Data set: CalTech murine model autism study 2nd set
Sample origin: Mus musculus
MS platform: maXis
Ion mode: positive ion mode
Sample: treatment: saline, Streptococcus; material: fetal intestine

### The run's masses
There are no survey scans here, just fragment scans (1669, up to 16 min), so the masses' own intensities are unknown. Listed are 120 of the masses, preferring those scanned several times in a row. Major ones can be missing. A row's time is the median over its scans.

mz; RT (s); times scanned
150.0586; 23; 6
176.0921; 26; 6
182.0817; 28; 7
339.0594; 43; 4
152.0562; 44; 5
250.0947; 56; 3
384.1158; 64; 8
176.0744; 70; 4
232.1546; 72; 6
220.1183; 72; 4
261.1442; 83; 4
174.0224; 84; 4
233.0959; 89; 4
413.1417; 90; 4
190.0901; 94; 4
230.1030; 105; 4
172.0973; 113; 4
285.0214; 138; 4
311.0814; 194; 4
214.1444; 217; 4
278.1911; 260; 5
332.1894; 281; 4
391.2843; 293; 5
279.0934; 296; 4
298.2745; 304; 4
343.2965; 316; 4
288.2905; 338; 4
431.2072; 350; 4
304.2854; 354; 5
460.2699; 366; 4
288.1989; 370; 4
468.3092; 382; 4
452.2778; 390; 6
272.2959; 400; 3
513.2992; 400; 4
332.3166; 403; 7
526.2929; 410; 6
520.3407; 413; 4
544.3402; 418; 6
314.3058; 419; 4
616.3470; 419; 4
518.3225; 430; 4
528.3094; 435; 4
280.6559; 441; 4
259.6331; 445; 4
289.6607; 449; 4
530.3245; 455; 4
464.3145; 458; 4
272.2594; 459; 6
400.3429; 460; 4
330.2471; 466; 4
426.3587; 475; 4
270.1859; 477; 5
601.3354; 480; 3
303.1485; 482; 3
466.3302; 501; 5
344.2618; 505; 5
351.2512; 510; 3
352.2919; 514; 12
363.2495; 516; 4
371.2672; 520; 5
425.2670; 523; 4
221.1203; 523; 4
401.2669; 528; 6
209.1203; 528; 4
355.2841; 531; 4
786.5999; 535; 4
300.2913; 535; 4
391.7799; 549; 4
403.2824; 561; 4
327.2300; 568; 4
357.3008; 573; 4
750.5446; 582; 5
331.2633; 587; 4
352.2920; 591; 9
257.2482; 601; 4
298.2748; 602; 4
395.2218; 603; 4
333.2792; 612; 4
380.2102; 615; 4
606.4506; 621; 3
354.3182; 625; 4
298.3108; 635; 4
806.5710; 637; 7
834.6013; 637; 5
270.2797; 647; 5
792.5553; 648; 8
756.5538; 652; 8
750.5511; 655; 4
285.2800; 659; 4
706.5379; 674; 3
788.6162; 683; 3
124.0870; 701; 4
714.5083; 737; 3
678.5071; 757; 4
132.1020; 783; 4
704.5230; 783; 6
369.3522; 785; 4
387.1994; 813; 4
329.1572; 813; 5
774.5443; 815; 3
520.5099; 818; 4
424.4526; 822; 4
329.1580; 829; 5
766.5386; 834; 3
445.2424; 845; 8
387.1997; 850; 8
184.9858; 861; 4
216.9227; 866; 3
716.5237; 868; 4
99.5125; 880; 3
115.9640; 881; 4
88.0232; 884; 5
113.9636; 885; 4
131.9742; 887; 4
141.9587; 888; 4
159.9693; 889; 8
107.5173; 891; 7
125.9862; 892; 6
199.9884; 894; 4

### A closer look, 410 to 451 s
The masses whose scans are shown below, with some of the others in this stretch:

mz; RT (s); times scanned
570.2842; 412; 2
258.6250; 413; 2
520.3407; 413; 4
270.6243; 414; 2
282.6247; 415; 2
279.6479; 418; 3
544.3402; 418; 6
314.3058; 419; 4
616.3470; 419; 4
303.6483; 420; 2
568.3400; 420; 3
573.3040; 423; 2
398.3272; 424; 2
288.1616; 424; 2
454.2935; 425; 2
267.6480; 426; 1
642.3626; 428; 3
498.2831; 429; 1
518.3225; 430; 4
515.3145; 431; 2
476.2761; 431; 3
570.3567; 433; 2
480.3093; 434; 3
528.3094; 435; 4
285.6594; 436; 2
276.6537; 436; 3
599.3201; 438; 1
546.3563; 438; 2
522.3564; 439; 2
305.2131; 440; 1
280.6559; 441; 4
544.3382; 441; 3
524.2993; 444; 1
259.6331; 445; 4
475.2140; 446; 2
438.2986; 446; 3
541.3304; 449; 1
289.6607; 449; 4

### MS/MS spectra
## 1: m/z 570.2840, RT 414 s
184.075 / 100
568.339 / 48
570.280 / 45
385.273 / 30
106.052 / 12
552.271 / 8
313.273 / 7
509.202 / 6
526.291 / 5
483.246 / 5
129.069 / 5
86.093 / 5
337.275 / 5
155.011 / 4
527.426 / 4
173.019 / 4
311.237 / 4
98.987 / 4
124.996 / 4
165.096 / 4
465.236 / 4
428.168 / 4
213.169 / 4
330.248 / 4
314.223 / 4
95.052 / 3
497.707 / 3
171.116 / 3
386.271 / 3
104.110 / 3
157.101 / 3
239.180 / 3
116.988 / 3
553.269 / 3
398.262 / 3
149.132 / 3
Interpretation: Tentative composition C28H45NO9P+. This scan alone may not settle the call.

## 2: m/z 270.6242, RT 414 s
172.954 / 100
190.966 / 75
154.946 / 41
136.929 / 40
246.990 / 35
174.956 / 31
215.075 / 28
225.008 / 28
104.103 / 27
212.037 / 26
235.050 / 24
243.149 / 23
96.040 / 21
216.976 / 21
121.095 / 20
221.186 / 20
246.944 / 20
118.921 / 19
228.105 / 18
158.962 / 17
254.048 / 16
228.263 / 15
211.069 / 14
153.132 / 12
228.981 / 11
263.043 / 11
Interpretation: Likely inorganic or metal-containing ion. This scan alone may not settle the call. (p = 0.78)

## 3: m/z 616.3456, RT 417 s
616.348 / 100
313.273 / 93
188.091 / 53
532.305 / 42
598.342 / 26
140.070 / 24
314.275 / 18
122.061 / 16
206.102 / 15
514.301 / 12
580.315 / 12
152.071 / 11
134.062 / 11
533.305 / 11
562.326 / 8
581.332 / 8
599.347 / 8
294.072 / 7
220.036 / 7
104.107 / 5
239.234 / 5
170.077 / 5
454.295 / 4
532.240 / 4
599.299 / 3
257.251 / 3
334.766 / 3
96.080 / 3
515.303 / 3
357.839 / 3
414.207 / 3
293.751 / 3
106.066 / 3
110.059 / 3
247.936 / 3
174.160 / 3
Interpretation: Ion C27H55NO12P+, likely [M+H]+ of C27H54NO12P; structure open. (p = 0.83). Class: Glycerophospholipids.
Assigned peaks: 616.348 C27H55NO12P+ precursor; 532.305 C26H47NO8P+; 514.301 C26H44NO9+; 454.295 C21H45NO7P+; 313.273 C19H37O3+; 220.036 C7H11NO5P+; 206.102 C8H16NO5+; 188.091 C8H14NO4+; 152.071 C8H10NO2+; 140.070 C7H10NO2+; 104.107 C5H14NO+
Candidates for C27H54NO12P [M+H]+, with the chance of each: CCCCCCCCCCCCCCCC(=O)OCC(O)COP(=O)(O)OCCNCC1(O)OCC(O)C(O)C1O (21%); CCCCCCCCCCCCCCCC(=O)OC(CO)COP(=O)(O)OCCNCC1(O)OCC(O)C(O)C1O (12%); not listed (67%)

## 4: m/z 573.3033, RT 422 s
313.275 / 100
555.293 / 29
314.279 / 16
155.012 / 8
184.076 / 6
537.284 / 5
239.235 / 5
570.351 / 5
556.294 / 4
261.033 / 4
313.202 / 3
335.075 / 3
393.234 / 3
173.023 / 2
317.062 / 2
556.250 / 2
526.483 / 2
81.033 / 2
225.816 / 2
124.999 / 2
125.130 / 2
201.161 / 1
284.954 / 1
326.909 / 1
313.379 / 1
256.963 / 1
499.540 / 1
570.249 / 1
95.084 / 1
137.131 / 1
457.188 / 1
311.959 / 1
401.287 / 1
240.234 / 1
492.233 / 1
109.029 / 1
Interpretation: Probably LPI 16:0, C25H49O12P, as [M+H]+. (p = 0.84).
Assigned peaks: 555.293 C25H48O11P+; 537.284 C25H46O10P+; 313.275 C19H37O3+

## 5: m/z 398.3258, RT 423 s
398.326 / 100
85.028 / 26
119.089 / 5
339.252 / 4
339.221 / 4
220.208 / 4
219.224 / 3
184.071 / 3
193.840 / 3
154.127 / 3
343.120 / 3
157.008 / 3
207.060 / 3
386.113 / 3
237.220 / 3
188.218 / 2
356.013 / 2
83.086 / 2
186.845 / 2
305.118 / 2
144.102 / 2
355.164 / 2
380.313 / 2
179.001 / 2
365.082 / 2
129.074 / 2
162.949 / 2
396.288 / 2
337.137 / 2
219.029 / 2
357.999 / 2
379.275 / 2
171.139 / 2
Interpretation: Lipid: CAR 16:1 (C23H43NO4, [M+H]+).
Assigned peaks: 398.326 C23H44NO4+ precursor; 171.139 C10H19O2+; 144.102 C7H14NO2+; 85.028 C4H5O2+; 83.086 C6H11+

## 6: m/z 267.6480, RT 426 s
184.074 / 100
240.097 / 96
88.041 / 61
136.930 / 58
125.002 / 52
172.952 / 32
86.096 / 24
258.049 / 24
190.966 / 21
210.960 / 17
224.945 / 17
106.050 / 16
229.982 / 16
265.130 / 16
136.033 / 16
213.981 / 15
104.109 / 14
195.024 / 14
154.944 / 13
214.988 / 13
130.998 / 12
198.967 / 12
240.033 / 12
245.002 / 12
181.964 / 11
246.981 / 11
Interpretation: Not annotated.

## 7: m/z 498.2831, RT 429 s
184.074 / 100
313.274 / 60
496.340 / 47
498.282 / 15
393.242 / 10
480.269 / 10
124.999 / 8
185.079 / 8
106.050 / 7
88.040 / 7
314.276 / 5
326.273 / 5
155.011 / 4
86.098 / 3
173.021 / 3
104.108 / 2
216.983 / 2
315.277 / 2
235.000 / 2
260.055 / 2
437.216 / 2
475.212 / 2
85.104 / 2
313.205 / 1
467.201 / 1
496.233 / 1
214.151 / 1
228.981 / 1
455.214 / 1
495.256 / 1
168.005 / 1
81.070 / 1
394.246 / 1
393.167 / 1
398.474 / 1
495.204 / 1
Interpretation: [M+H]+ of LPS 16:0, C22H44NO9P. (p = 0.91).
Assigned peaks: 498.282 C22H45NO9P+ precursor; 393.242 C19H38O6P+; 313.274 C19H37O3+; 184.074 C5H15NO4P+; 124.999 C2H6O4P+; 106.050 C3H8NO3+; 88.040 C3H6NO2+

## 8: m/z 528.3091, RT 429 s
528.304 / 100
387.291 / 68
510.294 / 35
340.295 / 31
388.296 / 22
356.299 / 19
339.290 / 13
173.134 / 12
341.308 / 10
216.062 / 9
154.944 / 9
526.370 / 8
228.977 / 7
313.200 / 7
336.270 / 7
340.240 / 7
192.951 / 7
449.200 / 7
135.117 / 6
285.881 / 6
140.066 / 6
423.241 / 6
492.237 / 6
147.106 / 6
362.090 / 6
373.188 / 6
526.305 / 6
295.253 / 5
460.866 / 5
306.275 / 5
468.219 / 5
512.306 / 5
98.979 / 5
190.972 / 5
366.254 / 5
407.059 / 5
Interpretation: LPE 22:5, C27H46NO7P, [M+H]+; lysophosphatidylethanolamine by its class-specific fragments. Double-bond position and branching are not determined.
Assigned peaks: 528.304 C27H47NO7P+ precursor; 387.291 C25H39O3+; 341.308 C24H39N+•; 339.290 C21H39O3+; 336.270 C24H34N+; 228.977 C7H4NO6P+•; 216.062 C5H15NO6P+; 135.117 C10H15+

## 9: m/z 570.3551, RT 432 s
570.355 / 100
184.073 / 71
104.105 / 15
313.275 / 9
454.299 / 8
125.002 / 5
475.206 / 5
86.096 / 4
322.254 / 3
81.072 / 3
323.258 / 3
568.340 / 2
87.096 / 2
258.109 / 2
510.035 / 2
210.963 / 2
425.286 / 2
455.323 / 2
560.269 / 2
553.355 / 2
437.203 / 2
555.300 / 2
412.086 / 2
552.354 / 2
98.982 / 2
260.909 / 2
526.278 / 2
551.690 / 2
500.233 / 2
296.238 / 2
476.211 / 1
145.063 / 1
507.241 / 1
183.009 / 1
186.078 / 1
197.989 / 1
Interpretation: Ion C30H53NO7P+, likely [M+H]+ of C30H52NO7P; structure open. (p = 0.87). Class: Glycerophospholipids.
Assigned peaks: 570.355 C30H53NO7P+ precursor; 323.258 C20H35O3+; 313.275 C19H37O3+; 184.073 C5H15NO4P+; 86.096 C5H12N+

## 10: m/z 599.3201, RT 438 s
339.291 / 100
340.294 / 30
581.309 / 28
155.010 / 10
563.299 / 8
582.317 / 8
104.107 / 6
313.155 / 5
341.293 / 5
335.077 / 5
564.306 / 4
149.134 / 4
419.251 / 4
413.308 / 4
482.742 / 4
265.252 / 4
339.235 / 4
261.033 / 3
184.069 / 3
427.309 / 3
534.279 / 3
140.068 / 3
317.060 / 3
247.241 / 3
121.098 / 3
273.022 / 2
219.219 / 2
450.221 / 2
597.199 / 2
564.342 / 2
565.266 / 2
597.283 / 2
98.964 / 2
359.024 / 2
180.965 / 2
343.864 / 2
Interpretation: Probably LPI 18:1, C27H51O12P, as [M+H]+. This scan alone may not settle the call. (p = 0.71).
Assigned peaks: 581.309 C27H50O11P+; 563.299 C27H48O10P+; 339.291 C21H39O3+; 149.134 C11H17+

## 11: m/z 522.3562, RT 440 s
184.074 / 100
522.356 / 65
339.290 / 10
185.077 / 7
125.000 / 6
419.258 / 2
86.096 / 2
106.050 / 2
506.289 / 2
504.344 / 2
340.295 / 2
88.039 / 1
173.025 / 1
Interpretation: Composition C26H53NO7P+; not identified further. (p = 1.00). Class: Glycerophospholipids.
Assigned peaks: 522.356 C26H53NO7P+ precursor; 339.290 C21H39O3+; 184.074 C5H15NO4P+; 125.000 C2H6O4P+

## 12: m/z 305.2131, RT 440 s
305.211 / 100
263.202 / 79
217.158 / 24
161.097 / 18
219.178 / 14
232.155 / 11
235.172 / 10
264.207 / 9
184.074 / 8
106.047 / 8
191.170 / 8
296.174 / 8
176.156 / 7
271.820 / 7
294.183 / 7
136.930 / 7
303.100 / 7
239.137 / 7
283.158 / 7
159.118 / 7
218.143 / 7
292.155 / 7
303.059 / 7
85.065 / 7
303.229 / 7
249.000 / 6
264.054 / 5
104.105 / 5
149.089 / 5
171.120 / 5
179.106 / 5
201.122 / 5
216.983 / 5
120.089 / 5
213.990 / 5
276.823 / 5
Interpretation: Precursor loses C2H2O to 263.202. Small ions: 85.065 C5H9O+.

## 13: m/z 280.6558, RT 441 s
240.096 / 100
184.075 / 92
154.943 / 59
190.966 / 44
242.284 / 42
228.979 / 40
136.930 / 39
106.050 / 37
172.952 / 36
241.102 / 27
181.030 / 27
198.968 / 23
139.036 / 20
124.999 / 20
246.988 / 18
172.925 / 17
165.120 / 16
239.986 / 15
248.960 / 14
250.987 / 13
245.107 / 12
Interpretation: Likely inorganic or metal-containing ion. This scan alone may not settle the call. (p = 0.78)

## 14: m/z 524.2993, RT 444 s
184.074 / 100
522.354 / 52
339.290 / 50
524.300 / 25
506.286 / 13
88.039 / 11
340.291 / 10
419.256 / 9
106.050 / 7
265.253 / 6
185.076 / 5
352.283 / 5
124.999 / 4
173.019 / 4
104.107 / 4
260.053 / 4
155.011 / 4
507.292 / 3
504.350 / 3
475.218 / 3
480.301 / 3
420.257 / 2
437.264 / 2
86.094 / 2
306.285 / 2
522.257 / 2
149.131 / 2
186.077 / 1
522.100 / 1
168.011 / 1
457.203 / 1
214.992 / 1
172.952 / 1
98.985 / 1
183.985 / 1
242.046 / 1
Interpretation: Ion C24H47NO9P+, likely [M+H]+ of C24H46NO9P; structure open. (p = 0.99). Class: Glycerophospholipids.
Assigned peaks: 524.300 C24H47NO9P+ precursor; 419.256 C21H40O6P+; 339.290 C21H39O3+; 265.253 C18H33O+; 184.074 C5H15NO4P+; 106.050 C3H8NO3+; 88.039 C3H6NO2+

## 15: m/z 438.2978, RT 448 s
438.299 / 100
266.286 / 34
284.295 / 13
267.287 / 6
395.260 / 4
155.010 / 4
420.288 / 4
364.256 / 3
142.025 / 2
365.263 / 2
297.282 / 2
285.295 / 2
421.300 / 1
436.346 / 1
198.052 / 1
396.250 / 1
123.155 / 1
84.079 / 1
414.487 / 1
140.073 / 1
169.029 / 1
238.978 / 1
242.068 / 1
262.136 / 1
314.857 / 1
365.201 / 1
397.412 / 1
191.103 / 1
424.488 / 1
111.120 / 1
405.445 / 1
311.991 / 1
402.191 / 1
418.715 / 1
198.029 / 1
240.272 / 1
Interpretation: Ion C21H45NO6P+, likely [M+H]+ of C21H44NO6P; structure open. (p = 0.93). Class: Glycerophospholipids.
Assigned peaks: 438.299 C21H45NO6P+ precursor; 420.288 C21H43NO5P+; 284.295 C18H38NO+; 266.286 C18H36N+; 155.010 C3H8O5P+

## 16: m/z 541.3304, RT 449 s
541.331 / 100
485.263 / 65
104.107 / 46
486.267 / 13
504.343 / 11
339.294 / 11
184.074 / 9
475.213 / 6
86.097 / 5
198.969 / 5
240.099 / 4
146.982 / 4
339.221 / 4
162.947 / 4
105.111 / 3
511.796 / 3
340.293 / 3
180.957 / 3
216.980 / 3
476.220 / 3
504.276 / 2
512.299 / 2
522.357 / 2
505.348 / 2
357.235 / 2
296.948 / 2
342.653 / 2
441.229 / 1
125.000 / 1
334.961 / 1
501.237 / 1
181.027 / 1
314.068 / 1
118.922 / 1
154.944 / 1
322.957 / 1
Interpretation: Small ions: 104.107 C5H14NO+, 86.097 C5H12N+. Commonly read as 104.107 (choline), though other structures fit.

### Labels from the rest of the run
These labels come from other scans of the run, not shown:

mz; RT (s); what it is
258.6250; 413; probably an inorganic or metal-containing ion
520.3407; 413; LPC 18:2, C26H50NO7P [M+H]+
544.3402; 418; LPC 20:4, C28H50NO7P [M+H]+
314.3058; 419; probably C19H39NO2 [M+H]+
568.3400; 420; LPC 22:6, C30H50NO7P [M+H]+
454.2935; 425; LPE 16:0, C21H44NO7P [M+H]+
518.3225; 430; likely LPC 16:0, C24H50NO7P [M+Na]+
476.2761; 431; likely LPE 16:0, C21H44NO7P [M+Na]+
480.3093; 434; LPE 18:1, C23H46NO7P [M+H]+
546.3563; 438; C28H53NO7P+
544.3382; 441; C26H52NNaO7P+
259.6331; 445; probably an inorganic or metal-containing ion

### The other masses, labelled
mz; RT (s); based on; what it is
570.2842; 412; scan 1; tentatively C28H45NO9P+
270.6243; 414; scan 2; probably an inorganic or metal-containing ion
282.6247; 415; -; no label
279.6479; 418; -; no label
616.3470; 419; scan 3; probably C27H54NO12P [M+H]+
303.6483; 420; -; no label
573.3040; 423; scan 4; likely LPI 16:0, C25H49O12P [M+H]+
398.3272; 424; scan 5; CAR 16:1, C23H43NO4 [M+H]+
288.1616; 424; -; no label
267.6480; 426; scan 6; no label
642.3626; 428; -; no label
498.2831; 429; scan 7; LPS 16:0, C22H44NO9P [M+H]+
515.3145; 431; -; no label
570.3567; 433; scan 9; probably C30H52NO7P [M+H]+
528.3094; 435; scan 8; LPE 22:5, C27H46NO7P [M+H]+
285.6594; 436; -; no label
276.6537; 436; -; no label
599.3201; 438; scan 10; likely LPI 18:1, C27H51O12P [M+H]+
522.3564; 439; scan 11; C26H53NO7P+
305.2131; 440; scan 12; no label
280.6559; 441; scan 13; probably an inorganic or metal-containing ion
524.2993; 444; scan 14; probably C24H46NO9P [M+H]+
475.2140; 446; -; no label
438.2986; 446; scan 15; probably C21H44NO6P [M+H]+
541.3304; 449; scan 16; no label
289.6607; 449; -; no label